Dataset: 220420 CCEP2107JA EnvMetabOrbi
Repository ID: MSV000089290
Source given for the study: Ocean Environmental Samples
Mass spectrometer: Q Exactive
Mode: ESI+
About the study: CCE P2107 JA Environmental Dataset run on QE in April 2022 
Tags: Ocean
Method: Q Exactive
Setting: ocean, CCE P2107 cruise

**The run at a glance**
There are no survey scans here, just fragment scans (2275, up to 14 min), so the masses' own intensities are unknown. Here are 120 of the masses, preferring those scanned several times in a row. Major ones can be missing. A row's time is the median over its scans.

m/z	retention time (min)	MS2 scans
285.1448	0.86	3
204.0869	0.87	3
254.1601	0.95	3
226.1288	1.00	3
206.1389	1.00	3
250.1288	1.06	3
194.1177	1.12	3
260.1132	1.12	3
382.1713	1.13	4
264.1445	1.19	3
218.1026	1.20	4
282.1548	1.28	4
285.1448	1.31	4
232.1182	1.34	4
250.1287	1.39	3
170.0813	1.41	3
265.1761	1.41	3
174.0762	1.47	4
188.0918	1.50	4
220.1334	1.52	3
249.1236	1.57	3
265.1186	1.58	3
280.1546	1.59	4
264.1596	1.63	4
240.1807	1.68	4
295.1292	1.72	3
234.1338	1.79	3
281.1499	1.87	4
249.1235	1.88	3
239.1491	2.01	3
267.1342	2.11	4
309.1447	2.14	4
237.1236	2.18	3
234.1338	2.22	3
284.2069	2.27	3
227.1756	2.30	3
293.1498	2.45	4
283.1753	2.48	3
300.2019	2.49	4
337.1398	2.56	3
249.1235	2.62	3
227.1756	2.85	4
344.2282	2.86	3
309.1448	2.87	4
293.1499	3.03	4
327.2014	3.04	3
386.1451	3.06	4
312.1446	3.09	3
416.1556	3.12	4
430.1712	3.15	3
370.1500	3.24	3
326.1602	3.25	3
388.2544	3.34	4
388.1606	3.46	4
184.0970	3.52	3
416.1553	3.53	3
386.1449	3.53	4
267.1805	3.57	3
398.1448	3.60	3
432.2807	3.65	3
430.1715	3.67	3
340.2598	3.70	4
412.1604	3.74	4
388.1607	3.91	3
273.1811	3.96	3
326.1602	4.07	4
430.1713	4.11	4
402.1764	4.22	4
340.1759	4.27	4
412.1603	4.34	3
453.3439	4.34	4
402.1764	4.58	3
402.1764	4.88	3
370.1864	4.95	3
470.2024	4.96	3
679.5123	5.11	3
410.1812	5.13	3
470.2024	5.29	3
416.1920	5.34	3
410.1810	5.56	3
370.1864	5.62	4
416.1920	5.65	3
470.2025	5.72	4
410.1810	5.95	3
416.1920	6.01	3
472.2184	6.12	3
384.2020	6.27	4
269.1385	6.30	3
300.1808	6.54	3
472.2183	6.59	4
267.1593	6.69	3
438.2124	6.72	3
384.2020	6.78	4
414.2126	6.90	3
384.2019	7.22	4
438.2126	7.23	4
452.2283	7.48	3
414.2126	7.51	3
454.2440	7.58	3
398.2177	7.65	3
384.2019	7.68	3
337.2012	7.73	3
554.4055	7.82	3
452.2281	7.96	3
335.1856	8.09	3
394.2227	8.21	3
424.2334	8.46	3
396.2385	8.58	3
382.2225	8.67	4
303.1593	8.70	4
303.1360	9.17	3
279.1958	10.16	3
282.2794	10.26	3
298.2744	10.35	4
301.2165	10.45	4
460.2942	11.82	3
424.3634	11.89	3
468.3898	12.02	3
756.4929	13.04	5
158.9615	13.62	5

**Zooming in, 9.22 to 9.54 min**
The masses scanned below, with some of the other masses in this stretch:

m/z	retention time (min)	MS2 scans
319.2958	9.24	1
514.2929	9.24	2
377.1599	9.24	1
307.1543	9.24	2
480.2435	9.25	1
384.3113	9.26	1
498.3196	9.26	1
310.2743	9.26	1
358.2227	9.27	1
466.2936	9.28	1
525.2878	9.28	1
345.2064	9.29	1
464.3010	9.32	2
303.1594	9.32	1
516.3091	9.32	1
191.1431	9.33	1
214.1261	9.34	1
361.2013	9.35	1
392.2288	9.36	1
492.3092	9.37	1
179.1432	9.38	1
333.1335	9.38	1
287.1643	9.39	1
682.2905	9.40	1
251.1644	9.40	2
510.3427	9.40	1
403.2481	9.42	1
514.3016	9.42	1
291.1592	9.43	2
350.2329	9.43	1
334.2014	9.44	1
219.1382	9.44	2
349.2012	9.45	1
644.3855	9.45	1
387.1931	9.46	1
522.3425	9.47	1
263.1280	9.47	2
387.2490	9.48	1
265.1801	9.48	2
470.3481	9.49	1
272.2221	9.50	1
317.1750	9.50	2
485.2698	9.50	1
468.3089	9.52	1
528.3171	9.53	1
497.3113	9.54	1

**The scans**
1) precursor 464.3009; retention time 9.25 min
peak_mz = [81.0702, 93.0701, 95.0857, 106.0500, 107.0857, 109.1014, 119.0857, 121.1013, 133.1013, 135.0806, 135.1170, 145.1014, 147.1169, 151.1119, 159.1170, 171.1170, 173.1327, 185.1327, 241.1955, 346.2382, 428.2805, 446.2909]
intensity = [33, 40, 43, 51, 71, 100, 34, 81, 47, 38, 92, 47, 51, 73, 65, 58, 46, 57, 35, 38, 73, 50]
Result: Fragment formulas: 428.2805 C26H38NO4+, 151.1119 C10H15O+, 135.1170 C10H15+, 121.1013 C9H13+, 109.1014 C8H13+, 107.0857 C8H11+. Ion formula C26H42NO6+; adduct and structure open.

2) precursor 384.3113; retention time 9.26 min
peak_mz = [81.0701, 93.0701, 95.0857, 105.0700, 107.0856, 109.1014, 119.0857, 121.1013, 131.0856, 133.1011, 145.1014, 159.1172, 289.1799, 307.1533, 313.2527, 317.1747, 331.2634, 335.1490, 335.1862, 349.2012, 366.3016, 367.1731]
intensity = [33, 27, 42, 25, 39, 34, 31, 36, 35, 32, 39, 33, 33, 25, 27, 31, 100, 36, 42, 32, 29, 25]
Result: Fragments: 331.2634 C22H35O2+, 95.0857 C7H11+. Ion formula C22H42NO4+; adduct and structure open.

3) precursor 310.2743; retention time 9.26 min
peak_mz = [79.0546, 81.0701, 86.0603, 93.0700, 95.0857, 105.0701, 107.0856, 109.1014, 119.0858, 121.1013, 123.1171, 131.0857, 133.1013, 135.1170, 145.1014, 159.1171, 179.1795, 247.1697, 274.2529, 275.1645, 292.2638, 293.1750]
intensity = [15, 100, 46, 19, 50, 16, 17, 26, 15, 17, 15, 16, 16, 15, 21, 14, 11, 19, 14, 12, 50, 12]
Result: Fragments: 292.2638 C19H34NO+, 145.1014 C11H13+, 109.1014 C8H13+, 95.0857 C7H11+, 86.0603 C4H8NO+, 81.0701 C6H9+. Ion formula C19H36NO2+; adduct and structure open.

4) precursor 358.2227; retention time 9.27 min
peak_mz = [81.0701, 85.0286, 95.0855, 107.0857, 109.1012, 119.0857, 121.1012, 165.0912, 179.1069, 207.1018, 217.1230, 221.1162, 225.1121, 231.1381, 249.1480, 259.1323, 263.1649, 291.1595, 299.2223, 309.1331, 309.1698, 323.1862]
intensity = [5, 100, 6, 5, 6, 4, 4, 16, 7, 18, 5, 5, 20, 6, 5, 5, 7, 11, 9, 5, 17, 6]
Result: Peaks explained: 309.1698 C17H25O5+, 225.1121 C12H17O4+, 165.0912 C10H13O2+, 85.0286 C4H5O2+. acylcarnitine; CAR 11:2;O2; C18H31NO6; [M+H]+. Only the carbons, unsaturation and extra oxygens of the chain are known.

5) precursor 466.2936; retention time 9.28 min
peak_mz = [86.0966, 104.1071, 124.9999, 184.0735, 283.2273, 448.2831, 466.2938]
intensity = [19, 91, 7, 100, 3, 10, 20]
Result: Fragment formulas: 448.2831 C22H43NO6P+, 184.0735 C5H15NO4P+, 104.1071 C5H14NO+, 86.0966 C5H12N+. Lipid: LPC 14:1 (C22H44NO7P, [M+H]+).

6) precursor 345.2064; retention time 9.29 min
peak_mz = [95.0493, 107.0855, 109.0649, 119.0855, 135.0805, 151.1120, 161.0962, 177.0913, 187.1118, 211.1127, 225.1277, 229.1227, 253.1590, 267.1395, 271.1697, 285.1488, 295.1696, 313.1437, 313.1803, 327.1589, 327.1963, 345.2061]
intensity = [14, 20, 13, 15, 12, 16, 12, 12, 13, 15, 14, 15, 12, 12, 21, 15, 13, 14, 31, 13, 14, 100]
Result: Assigned ions: 313.1803 C20H25O3+, 271.1697 C18H23O2+, 151.1120 C10H15O+, 107.0855 C8H11+. Ion formula C21H29O4+; adduct and structure open.

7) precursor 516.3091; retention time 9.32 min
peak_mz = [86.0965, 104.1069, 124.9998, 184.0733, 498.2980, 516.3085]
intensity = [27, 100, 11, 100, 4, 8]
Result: Fragment formulas: 498.2980 C26H45NO6P+, 184.0733 C5H15NO4P+, 124.9998 C2H6O4P+, 104.1069 C5H14NO+, 86.0965 C5H12N+. [M+H]+ of LPC 18:4, C26H46NO7P (rule-based lipid annotation).

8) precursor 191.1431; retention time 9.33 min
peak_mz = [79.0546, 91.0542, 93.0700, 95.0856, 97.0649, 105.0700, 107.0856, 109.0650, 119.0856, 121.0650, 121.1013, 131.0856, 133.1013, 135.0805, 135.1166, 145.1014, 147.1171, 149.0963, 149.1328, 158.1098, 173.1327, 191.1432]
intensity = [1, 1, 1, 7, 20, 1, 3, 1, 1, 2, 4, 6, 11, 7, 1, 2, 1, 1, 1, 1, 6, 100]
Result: Assigned product ions: 133.1013 C10H13+, 97.0649 C6H9O+, 95.0856 C7H11+. Ion formula C13H19O+; adduct and structure open.

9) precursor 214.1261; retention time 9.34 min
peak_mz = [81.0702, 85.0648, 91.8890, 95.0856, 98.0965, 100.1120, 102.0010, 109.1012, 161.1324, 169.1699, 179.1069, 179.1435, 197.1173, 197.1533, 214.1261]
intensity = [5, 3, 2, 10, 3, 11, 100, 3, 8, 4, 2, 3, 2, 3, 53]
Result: Assigned ions: 102.0010 C3H4NOS+, 100.1120 C6H14N+, 95.0856 C7H11+. C11H19NOS, seen as [M+H]+; assigned to Octhilinone, CCCCCCCCn1sccc1=O.
Structure candidates for C11H19NOS [M+H]+, most likely first: 91% Octhilinone, CCCCCCCCn1sccc1=O; 9% something else

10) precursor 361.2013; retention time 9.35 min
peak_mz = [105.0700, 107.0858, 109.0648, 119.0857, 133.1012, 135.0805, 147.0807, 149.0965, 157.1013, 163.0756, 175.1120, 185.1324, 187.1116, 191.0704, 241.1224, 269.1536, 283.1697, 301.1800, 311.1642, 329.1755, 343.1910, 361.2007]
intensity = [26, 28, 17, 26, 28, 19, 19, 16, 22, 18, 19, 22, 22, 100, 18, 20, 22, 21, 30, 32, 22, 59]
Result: Peaks explained: 329.1755 C20H25O4+, 191.0704 C11H11O3+. Ion formula C21H29O5+; adduct and structure open.

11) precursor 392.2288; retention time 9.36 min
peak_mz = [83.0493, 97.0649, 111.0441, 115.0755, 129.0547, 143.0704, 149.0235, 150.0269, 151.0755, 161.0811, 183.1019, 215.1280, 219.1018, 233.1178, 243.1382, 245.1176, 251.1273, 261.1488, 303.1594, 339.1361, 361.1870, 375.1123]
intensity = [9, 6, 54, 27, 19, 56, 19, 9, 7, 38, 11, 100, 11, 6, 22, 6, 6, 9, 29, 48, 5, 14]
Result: Likely formula C18H30O8 ([M+NH4]+, ion C18H34NO8+).

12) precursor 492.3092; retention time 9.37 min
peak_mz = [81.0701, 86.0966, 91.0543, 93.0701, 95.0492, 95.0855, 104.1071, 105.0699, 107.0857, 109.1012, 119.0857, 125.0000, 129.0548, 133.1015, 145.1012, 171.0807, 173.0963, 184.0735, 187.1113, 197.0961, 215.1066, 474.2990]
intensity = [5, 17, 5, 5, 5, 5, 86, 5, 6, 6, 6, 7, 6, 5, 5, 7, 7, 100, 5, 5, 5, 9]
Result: Assigned ions: 184.0735 C5H15NO4P+, 104.1071 C5H14NO+. [M+H]+ of LPC 16:2, C24H46NO7P (rule-based lipid annotation).

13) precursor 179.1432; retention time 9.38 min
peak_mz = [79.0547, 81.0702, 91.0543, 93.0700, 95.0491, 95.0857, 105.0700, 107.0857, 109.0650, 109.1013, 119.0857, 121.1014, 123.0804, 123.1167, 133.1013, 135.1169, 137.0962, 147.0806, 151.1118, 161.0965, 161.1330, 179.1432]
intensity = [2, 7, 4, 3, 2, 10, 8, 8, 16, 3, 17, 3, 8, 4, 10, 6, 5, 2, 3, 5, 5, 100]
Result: Ion formula C12H19O+; adduct and structure open.

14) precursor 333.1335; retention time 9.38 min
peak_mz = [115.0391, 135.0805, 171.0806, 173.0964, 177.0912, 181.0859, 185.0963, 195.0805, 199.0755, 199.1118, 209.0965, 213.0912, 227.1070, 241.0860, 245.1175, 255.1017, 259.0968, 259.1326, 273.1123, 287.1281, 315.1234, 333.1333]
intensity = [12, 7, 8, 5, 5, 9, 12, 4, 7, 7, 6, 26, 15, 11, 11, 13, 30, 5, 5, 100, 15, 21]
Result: Assigned ions: 315.1234 C18H19O5+, 287.1281 C17H19O4+, 259.0968 C15H15O4+, 213.0912 C14H13O2+. Likely formula C18H20O6 ([M+H]+, ion C18H21O6+).

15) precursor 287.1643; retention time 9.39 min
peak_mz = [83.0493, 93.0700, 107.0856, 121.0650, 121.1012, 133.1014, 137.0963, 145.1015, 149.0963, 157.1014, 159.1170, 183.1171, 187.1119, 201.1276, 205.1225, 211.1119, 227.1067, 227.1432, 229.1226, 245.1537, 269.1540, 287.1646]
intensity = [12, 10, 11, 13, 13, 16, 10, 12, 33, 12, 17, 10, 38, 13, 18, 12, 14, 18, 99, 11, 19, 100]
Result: Fragments: 269.1540 C18H21O2+, 229.1226 C15H17O2+, 227.1432 C16H19O+, 205.1225 C13H17O2+, 187.1119 C13H15O+, 149.0963 C10H13O+. Ion formula C18H23O3+; adduct and structure open.

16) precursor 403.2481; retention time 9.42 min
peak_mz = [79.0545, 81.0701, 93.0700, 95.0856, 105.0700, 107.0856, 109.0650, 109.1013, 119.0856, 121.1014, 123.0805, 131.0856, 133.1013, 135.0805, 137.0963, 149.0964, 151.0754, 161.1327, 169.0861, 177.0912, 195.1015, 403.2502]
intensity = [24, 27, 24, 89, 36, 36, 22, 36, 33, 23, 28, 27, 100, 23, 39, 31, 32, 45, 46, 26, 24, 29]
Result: Assigned product ions: 133.1013 C10H13+, 95.0856 C7H11+. Ion formula C24H35O5+; adduct and structure open.

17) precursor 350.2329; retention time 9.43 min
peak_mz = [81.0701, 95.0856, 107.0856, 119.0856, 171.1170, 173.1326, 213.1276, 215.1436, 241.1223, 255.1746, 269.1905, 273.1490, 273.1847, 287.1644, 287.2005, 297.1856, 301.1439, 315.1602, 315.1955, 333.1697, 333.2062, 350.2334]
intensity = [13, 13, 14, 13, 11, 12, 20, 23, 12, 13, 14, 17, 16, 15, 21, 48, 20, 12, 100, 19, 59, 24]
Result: Fragments: 333.2062 C20H29O4+, 315.1955 C20H27O3+, 297.1856 C20H25O2+, 215.1436 C15H19O+. Likely formula C20H28O4 ([M+NH4]+, ion C20H32NO4+).

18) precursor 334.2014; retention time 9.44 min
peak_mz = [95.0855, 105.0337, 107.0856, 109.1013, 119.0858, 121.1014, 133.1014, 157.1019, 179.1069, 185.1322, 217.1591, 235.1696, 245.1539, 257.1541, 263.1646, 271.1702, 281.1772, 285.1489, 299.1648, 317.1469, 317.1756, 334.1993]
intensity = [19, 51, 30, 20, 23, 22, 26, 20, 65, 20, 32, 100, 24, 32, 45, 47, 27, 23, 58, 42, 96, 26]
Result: Ion formula C19H28NO4+; adduct and structure open.

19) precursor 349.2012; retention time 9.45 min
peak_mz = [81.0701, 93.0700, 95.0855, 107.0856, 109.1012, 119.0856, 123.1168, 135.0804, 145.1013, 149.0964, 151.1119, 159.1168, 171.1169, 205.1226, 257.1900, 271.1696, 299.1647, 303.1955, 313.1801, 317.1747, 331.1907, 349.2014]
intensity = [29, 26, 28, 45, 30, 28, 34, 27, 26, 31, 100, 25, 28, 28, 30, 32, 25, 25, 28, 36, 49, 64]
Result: Peaks explained: 331.1907 C20H27O4+, 317.1747 C19H25O4+, 271.1696 C18H23O2+, 151.1119 C10H15O+, 123.1168 C9H15+, 107.0856 C8H11+. Likely formula C20H28O5 ([M+H]+, ion C20H29O5+).

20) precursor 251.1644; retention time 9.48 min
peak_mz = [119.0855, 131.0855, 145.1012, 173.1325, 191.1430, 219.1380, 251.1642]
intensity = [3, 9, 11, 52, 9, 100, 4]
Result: Assigned ions: 219.1380 C14H19O2+, 173.1325 C13H17+, 145.1012 C11H13+. Ion formula C15H23O3+; adduct and structure open.

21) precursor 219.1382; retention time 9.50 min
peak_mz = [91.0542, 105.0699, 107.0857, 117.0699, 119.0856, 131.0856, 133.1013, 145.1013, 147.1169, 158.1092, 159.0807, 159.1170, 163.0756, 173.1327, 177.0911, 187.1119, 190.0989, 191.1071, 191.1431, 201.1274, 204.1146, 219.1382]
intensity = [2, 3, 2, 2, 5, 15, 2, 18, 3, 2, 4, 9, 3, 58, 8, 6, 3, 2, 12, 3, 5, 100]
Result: Fragment formulas: 191.1431 C13H19O+, 177.0911 C11H13O2+, 173.1327 C13H17+, 159.1170 C12H15+, 145.1013 C11H13+, 131.0856 C10H11+. Ion formula C14H19O2+; adduct and structure open.

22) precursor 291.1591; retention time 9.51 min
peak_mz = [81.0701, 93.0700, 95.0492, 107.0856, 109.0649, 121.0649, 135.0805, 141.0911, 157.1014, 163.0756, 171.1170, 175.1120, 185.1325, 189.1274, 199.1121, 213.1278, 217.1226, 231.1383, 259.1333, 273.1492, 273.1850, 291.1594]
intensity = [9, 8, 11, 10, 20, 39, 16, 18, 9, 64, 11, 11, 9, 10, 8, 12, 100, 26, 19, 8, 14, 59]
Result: Fragment formulas: 217.1226 C14H17O2+, 163.0756 C10H11O2+. Ion formula C17H23O4+; adduct and structure open.

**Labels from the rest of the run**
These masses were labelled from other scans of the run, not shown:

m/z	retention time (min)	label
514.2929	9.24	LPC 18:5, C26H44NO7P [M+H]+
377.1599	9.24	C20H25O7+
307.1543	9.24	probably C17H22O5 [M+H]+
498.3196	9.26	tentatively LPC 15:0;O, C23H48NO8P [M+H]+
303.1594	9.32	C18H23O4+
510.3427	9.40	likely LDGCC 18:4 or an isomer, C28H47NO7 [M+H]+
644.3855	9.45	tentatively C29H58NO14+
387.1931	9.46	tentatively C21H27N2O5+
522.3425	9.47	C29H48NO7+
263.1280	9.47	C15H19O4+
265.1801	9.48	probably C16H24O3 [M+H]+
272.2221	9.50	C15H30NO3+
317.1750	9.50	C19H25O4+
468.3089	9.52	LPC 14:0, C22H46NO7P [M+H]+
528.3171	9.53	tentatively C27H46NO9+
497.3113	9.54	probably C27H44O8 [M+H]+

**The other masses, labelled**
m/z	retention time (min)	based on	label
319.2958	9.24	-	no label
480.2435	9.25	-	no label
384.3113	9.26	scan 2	C22H42NO4+
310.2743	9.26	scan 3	C19H36NO2+
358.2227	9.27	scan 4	CAR 11:2;O2, C18H31NO6 [M+H]+
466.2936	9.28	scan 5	LPC 14:1, C22H44NO7P [M+H]+
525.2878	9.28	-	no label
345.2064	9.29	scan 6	C21H29O4+
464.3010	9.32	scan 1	C26H42NO6+
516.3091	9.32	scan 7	LPC 18:4, C26H46NO7P [M+H]+
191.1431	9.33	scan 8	C13H19O+
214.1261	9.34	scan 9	Octhilinone, C11H19NOS [M+H]+, usually a lab contaminant
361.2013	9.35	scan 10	C21H29O5+
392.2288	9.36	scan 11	probably C18H30O8 [M+NH4]+
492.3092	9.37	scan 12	LPC 16:2, C24H46NO7P [M+H]+
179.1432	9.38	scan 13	C12H19O+
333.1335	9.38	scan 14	probably C18H20O6 [M+H]+
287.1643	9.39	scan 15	C18H23O3+
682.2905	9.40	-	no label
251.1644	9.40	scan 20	C15H23O3+
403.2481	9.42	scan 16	C24H35O5+
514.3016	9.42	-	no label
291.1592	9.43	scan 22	C17H23O4+
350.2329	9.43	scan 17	probably C20H28O4 [M+NH4]+
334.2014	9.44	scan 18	C19H28NO4+
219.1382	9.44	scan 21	C14H19O2+
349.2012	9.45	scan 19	probably C20H28O5 [M+H]+
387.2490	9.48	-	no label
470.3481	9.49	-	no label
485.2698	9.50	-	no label